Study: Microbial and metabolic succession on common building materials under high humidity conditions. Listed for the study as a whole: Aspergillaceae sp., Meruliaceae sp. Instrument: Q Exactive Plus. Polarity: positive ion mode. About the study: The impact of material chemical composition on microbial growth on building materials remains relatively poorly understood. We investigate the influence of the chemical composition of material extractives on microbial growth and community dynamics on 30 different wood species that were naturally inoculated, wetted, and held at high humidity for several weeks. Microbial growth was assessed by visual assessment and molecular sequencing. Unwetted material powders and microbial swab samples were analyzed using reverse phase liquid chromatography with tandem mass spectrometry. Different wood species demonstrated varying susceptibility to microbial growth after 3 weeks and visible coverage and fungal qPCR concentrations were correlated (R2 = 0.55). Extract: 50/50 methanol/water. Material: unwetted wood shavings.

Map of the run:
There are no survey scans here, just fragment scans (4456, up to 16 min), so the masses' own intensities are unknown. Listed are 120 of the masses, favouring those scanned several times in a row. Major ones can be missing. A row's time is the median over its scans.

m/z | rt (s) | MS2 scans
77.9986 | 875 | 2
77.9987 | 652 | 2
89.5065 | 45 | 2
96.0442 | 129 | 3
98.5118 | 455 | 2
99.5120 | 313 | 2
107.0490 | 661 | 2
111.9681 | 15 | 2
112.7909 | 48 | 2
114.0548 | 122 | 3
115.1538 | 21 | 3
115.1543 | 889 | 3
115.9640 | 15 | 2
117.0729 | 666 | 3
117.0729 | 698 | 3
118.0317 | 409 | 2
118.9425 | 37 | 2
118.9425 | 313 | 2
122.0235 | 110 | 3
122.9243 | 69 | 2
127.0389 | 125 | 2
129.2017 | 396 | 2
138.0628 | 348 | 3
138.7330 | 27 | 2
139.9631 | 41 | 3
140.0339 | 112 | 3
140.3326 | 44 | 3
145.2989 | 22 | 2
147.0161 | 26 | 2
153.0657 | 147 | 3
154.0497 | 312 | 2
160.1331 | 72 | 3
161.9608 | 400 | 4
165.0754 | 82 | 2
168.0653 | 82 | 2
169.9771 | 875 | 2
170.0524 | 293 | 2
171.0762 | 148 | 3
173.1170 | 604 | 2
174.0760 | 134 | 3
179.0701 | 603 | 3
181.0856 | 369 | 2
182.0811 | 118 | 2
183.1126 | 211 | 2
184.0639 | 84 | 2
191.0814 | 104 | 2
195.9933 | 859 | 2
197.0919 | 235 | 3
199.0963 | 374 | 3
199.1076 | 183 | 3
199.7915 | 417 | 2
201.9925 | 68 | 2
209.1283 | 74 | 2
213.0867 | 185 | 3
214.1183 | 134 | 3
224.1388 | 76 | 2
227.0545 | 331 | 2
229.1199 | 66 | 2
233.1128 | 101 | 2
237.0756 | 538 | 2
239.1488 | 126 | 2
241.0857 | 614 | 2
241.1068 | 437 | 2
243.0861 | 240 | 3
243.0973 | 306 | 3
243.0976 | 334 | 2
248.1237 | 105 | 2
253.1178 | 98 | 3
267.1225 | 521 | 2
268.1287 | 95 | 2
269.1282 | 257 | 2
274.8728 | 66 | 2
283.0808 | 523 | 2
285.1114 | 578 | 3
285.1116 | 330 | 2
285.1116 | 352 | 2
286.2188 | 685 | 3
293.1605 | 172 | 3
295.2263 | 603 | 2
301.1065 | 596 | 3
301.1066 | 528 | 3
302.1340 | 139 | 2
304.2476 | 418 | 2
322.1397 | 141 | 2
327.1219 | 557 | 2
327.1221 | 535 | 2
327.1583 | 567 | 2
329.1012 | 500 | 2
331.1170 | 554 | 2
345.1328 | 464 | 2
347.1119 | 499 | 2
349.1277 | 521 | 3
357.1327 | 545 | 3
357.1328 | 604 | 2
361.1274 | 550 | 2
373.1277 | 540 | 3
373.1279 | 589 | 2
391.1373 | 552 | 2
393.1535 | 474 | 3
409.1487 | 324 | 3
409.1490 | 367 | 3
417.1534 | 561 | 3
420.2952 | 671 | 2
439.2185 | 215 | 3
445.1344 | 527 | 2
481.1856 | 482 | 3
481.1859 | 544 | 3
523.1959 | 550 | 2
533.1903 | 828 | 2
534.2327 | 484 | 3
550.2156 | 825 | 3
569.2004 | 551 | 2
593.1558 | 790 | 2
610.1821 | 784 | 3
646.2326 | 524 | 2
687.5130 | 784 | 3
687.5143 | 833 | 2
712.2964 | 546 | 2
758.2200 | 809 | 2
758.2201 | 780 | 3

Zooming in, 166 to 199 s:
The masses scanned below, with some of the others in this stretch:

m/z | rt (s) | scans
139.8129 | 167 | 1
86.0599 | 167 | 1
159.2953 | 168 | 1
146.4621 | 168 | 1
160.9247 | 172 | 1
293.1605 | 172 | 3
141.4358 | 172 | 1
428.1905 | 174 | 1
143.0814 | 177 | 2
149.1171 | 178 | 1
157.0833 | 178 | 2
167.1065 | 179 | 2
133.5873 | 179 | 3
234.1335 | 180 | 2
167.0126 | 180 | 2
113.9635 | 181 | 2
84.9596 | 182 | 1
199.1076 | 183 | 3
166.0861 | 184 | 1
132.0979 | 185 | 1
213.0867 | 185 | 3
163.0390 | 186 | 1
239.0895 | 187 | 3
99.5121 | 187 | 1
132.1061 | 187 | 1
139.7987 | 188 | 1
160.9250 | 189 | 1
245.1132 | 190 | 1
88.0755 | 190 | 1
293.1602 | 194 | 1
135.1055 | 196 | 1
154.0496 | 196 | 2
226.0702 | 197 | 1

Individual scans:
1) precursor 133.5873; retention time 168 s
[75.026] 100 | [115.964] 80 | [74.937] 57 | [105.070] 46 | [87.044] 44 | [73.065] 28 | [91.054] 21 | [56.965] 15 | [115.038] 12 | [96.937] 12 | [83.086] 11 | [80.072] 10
Unknown.

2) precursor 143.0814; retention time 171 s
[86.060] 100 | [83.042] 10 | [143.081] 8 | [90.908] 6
Composition C6H11N2O2+; not identified further. Estimated probability 0.99.
Peaks: 143.081 precursor | 86.060 C4H8NO+
Candidates, with the chance of each: N-methyl-2-oxopyrrolidine-1-carboxamide, CNC(=O)N1CCCC1=O as [M+H]+ 0.11 | 1-(2-aminoacetyl)pyrrolidin-2-one, NCC(=O)N1CCCC1=O as [M+H]+ 0.07 | glycyl-4-aminobutyric Acid, NCC(=O)NCCCC(=O)O as [M+H-H2O]+ 0.03 | none of these 0.79

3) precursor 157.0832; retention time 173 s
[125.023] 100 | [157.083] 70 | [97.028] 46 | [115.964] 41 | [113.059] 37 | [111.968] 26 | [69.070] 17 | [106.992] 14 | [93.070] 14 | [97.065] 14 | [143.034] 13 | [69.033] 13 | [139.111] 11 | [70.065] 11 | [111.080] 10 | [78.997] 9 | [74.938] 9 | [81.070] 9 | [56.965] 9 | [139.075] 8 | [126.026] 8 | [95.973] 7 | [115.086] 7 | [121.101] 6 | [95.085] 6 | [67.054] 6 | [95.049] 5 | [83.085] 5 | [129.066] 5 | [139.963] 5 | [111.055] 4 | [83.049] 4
By mass alone: 115.086 C5H11N2O+.

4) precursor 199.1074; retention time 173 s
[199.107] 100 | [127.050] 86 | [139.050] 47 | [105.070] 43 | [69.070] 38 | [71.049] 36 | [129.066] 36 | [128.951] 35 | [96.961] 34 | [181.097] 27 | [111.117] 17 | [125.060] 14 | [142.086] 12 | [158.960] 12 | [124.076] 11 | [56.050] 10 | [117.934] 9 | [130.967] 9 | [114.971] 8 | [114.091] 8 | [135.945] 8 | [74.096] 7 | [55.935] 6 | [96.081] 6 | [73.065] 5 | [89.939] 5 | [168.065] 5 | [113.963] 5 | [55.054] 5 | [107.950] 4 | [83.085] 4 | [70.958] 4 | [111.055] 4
Likely formula C9H14N2O3 ([M+H]+, ion C9H15N2O3+). Estimated probability 0.83.
Peaks: 199.107 precursor | 181.097 C9H13N2O2+ | 168.065 C8H10NO3+ | 142.086 C7H12NO2+ | 139.050 C6H7N2O2+ | 129.066 C5H9N2O2+ | 127.050 C5H7N2O2+ | 125.060 C7H9O2+ | 124.076 C7H10NO+ | 114.091 C6H12NO+ | 111.117 C8H15+ | 111.055 C5H7N2O+ | 105.070 C8H9+ | 96.081 C6H10N+ | 83.085 C6H11+ | 74.096 C4H12N+ | 73.065 C4H9O+ | 71.049 C4H7O+ | 69.070 C5H9+ | 56.050 C3H6N+ | 55.054 C4H7+

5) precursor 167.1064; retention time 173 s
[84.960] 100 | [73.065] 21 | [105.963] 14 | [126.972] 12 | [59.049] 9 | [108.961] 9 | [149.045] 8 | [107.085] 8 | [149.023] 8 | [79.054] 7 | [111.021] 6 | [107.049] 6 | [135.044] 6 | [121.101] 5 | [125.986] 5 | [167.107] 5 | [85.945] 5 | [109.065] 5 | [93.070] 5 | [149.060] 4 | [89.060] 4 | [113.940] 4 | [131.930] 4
Likely formula C10H14O2 ([M+H]+, ion C10H15O2+). Much of the strong signal is not assigned to this ion.

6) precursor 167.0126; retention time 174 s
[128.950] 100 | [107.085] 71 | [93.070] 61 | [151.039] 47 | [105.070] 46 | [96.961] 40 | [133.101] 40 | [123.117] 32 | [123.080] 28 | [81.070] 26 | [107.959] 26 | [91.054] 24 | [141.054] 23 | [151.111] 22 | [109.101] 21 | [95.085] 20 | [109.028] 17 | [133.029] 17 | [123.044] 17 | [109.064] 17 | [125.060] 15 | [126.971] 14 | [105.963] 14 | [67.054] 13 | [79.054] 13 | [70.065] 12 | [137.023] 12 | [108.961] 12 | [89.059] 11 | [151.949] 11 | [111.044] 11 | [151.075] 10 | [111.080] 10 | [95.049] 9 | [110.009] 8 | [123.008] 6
Not annotated.

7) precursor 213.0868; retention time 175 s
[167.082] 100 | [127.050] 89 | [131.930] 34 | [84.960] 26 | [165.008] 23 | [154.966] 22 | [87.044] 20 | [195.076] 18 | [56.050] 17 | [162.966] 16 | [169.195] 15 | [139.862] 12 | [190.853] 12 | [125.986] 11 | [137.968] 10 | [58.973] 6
Composition C9H13N2O4+; not identified further. Estimated probability 0.96.
Peaks: 195.076 C9H11N2O3+ | 167.082 C8H11N2O2+ | 127.050 C5H7N2O2+ | 87.044 C4H7O2+ | 56.050 C3H6N+

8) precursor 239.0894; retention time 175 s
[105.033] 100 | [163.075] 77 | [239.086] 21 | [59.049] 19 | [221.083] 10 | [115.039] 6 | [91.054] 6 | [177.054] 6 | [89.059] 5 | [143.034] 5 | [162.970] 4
Tentatively Lactone G (AA-DEG), O=C1CCCCC(=O)OCCOCCO1 (C10H16O5, [M+Na]+). Another ion of the same compound would help confirm this. Estimated probability 0.57.
Peaks: 239.086 precursor | 163.075 C10H11O2+ | 143.034 C6H7O4+ | 115.039 C5H7O3+ | 105.033 C7H5O+ | 91.054 C7H7+ | 89.059 C4H9O2+ | 59.049 C3H7O+

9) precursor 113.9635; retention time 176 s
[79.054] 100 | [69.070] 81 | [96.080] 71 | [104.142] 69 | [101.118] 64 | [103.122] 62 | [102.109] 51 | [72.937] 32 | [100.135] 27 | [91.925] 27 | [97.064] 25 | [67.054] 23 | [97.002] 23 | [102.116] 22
Unknown.

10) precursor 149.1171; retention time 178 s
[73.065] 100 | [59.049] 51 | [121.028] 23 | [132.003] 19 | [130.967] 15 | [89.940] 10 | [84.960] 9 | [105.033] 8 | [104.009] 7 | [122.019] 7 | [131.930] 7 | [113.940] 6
Likely formula C7H16O3 ([M+H]+, ion C7H17O3+). Estimated probability 0.98. Class: Organooxygen compounds.
Peaks: 73.065 C4H9O+ | 59.049 C3H7O+

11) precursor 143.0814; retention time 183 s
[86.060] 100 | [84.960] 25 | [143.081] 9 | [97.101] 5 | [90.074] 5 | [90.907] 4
Composition C6H11N2O2+; not identified further. Estimated probability 0.99.
Peaks: 143.081 precursor | 86.060 C4H8NO+
Candidates, with the chance of each: N-methyl-2-oxopyrrolidine-1-carboxamide, CNC(=O)N1CCCC1=O as [M+H]+ 0.11 | 1-(2-aminoacetyl)pyrrolidin-2-one, NCC(=O)N1CCCC1=O as [M+H]+ 0.07 | glycyl-4-aminobutyric Acid, NCC(=O)NCCCC(=O)O as [M+H-H2O]+ 0.03 | none of these 0.79

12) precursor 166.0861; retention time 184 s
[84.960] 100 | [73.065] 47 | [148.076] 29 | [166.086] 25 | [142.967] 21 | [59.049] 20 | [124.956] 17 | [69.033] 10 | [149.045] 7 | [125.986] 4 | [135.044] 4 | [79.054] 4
Likely formula C9H11NO2 ([M+H]+, ion C9H12NO2+). Much of the strong signal is not assigned to this ion.

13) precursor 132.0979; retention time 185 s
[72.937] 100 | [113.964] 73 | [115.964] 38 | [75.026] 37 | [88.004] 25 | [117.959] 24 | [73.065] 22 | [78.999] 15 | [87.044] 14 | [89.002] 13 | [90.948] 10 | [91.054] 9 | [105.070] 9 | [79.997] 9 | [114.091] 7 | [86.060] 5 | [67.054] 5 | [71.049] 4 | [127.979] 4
Not annotated.

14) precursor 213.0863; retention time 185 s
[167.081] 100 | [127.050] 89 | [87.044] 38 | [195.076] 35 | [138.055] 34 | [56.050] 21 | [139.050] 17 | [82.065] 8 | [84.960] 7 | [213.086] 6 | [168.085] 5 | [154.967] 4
Likely formula C9H12N2O4 ([M+H]+, ion C9H13N2O4+). Estimated probability 0.99.
Peaks: 213.086 precursor | 195.076 C9H11N2O3+ | 167.081 C8H11N2O2+ | 139.050 C6H7N2O2+ | 138.055 C7H8NO2+ | 127.050 C5H7N2O2+ | 87.044 C4H7O2+ | 82.065 C5H8N+ | 56.050 C3H6N+

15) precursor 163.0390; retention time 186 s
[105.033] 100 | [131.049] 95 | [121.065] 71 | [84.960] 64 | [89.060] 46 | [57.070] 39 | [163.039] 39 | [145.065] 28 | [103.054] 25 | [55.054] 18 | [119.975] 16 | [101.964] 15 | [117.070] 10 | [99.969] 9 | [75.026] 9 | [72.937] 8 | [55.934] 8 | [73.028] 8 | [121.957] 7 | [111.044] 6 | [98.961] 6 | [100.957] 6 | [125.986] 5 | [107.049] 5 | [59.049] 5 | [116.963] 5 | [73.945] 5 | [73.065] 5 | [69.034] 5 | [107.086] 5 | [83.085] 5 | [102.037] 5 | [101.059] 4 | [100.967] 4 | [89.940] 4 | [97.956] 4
Composition C9H7O3+; not identified further. This scan alone may not settle the call.

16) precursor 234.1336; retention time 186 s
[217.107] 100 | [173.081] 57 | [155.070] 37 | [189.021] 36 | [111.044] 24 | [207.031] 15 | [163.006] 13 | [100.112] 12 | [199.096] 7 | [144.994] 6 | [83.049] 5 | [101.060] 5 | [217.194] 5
Composition C10H20NO5+; not identified further. Estimated probability 1.00.
Peaks: 217.107 C10H17O5+ | 199.096 C10H15O4+ | 173.081 C8H13O4+ | 155.070 C8H11O3+ | 111.044 C6H7O2+ | 101.060 C5H9O2+ | 83.049 C5H7O+

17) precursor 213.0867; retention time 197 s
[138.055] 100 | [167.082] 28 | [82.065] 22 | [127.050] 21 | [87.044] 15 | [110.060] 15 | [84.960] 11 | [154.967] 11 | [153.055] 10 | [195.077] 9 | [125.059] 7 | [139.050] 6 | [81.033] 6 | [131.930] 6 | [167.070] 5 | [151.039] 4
Likely formula C9H12N2O4 ([M+H]+, ion C9H13N2O4+). Estimated probability 0.97.
Peaks: 195.077 C9H11N2O3+ | 167.082 C8H11N2O2+ | 153.055 C8H9O3+ | 151.039 C8H7O3+ | 139.050 C6H7N2O2+ | 138.055 C7H8NO2+ | 127.050 C5H7N2O2+ | 125.059 C7H9O2+ | 110.060 C6H8NO+ | 87.044 C4H7O2+ | 82.065 C5H8N+ | 81.033 C5H5O+

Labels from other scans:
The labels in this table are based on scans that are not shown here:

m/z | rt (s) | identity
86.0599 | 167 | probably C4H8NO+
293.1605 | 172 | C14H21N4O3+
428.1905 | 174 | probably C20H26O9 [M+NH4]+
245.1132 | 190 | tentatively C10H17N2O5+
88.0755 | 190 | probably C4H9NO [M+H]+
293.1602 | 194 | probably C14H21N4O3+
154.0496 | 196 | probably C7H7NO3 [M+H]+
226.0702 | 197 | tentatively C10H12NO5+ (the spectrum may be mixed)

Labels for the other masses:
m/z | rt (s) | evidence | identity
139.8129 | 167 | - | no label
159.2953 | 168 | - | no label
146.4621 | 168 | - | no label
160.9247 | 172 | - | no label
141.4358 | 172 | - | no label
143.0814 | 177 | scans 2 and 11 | C6H11N2O2+
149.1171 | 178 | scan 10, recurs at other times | probably C7H16O3 [M+H]+ (perhaps background, or a peak's tail)
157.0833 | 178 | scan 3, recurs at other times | no label (perhaps background, or a peak's tail)
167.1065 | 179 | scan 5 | probably C10H14O2 [M+H]+ (the spectrum may be mixed)
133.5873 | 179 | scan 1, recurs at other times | no label (perhaps background, or a peak's tail)
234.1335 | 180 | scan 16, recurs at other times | C10H20NO5+ (perhaps background, or a peak's tail)
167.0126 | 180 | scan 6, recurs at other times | no label (perhaps background, or a peak's tail)
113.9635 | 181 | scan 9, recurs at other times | no label (perhaps background, or a peak's tail)
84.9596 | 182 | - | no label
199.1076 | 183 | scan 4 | probably C9H14N2O3 [M+H]+
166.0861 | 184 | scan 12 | probably C9H11NO2 [M+H]+ (the spectrum may be mixed)
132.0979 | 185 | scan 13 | no label
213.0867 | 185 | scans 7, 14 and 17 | probably C9H12N2O4 [M+H]+
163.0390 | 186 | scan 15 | probably C9H7O3+
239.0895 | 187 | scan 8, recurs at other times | tentatively Lactone G (AA-DEG), C10H16O5 [M+Na]+, usually a lab contaminant (perhaps background, or a peak's tail)
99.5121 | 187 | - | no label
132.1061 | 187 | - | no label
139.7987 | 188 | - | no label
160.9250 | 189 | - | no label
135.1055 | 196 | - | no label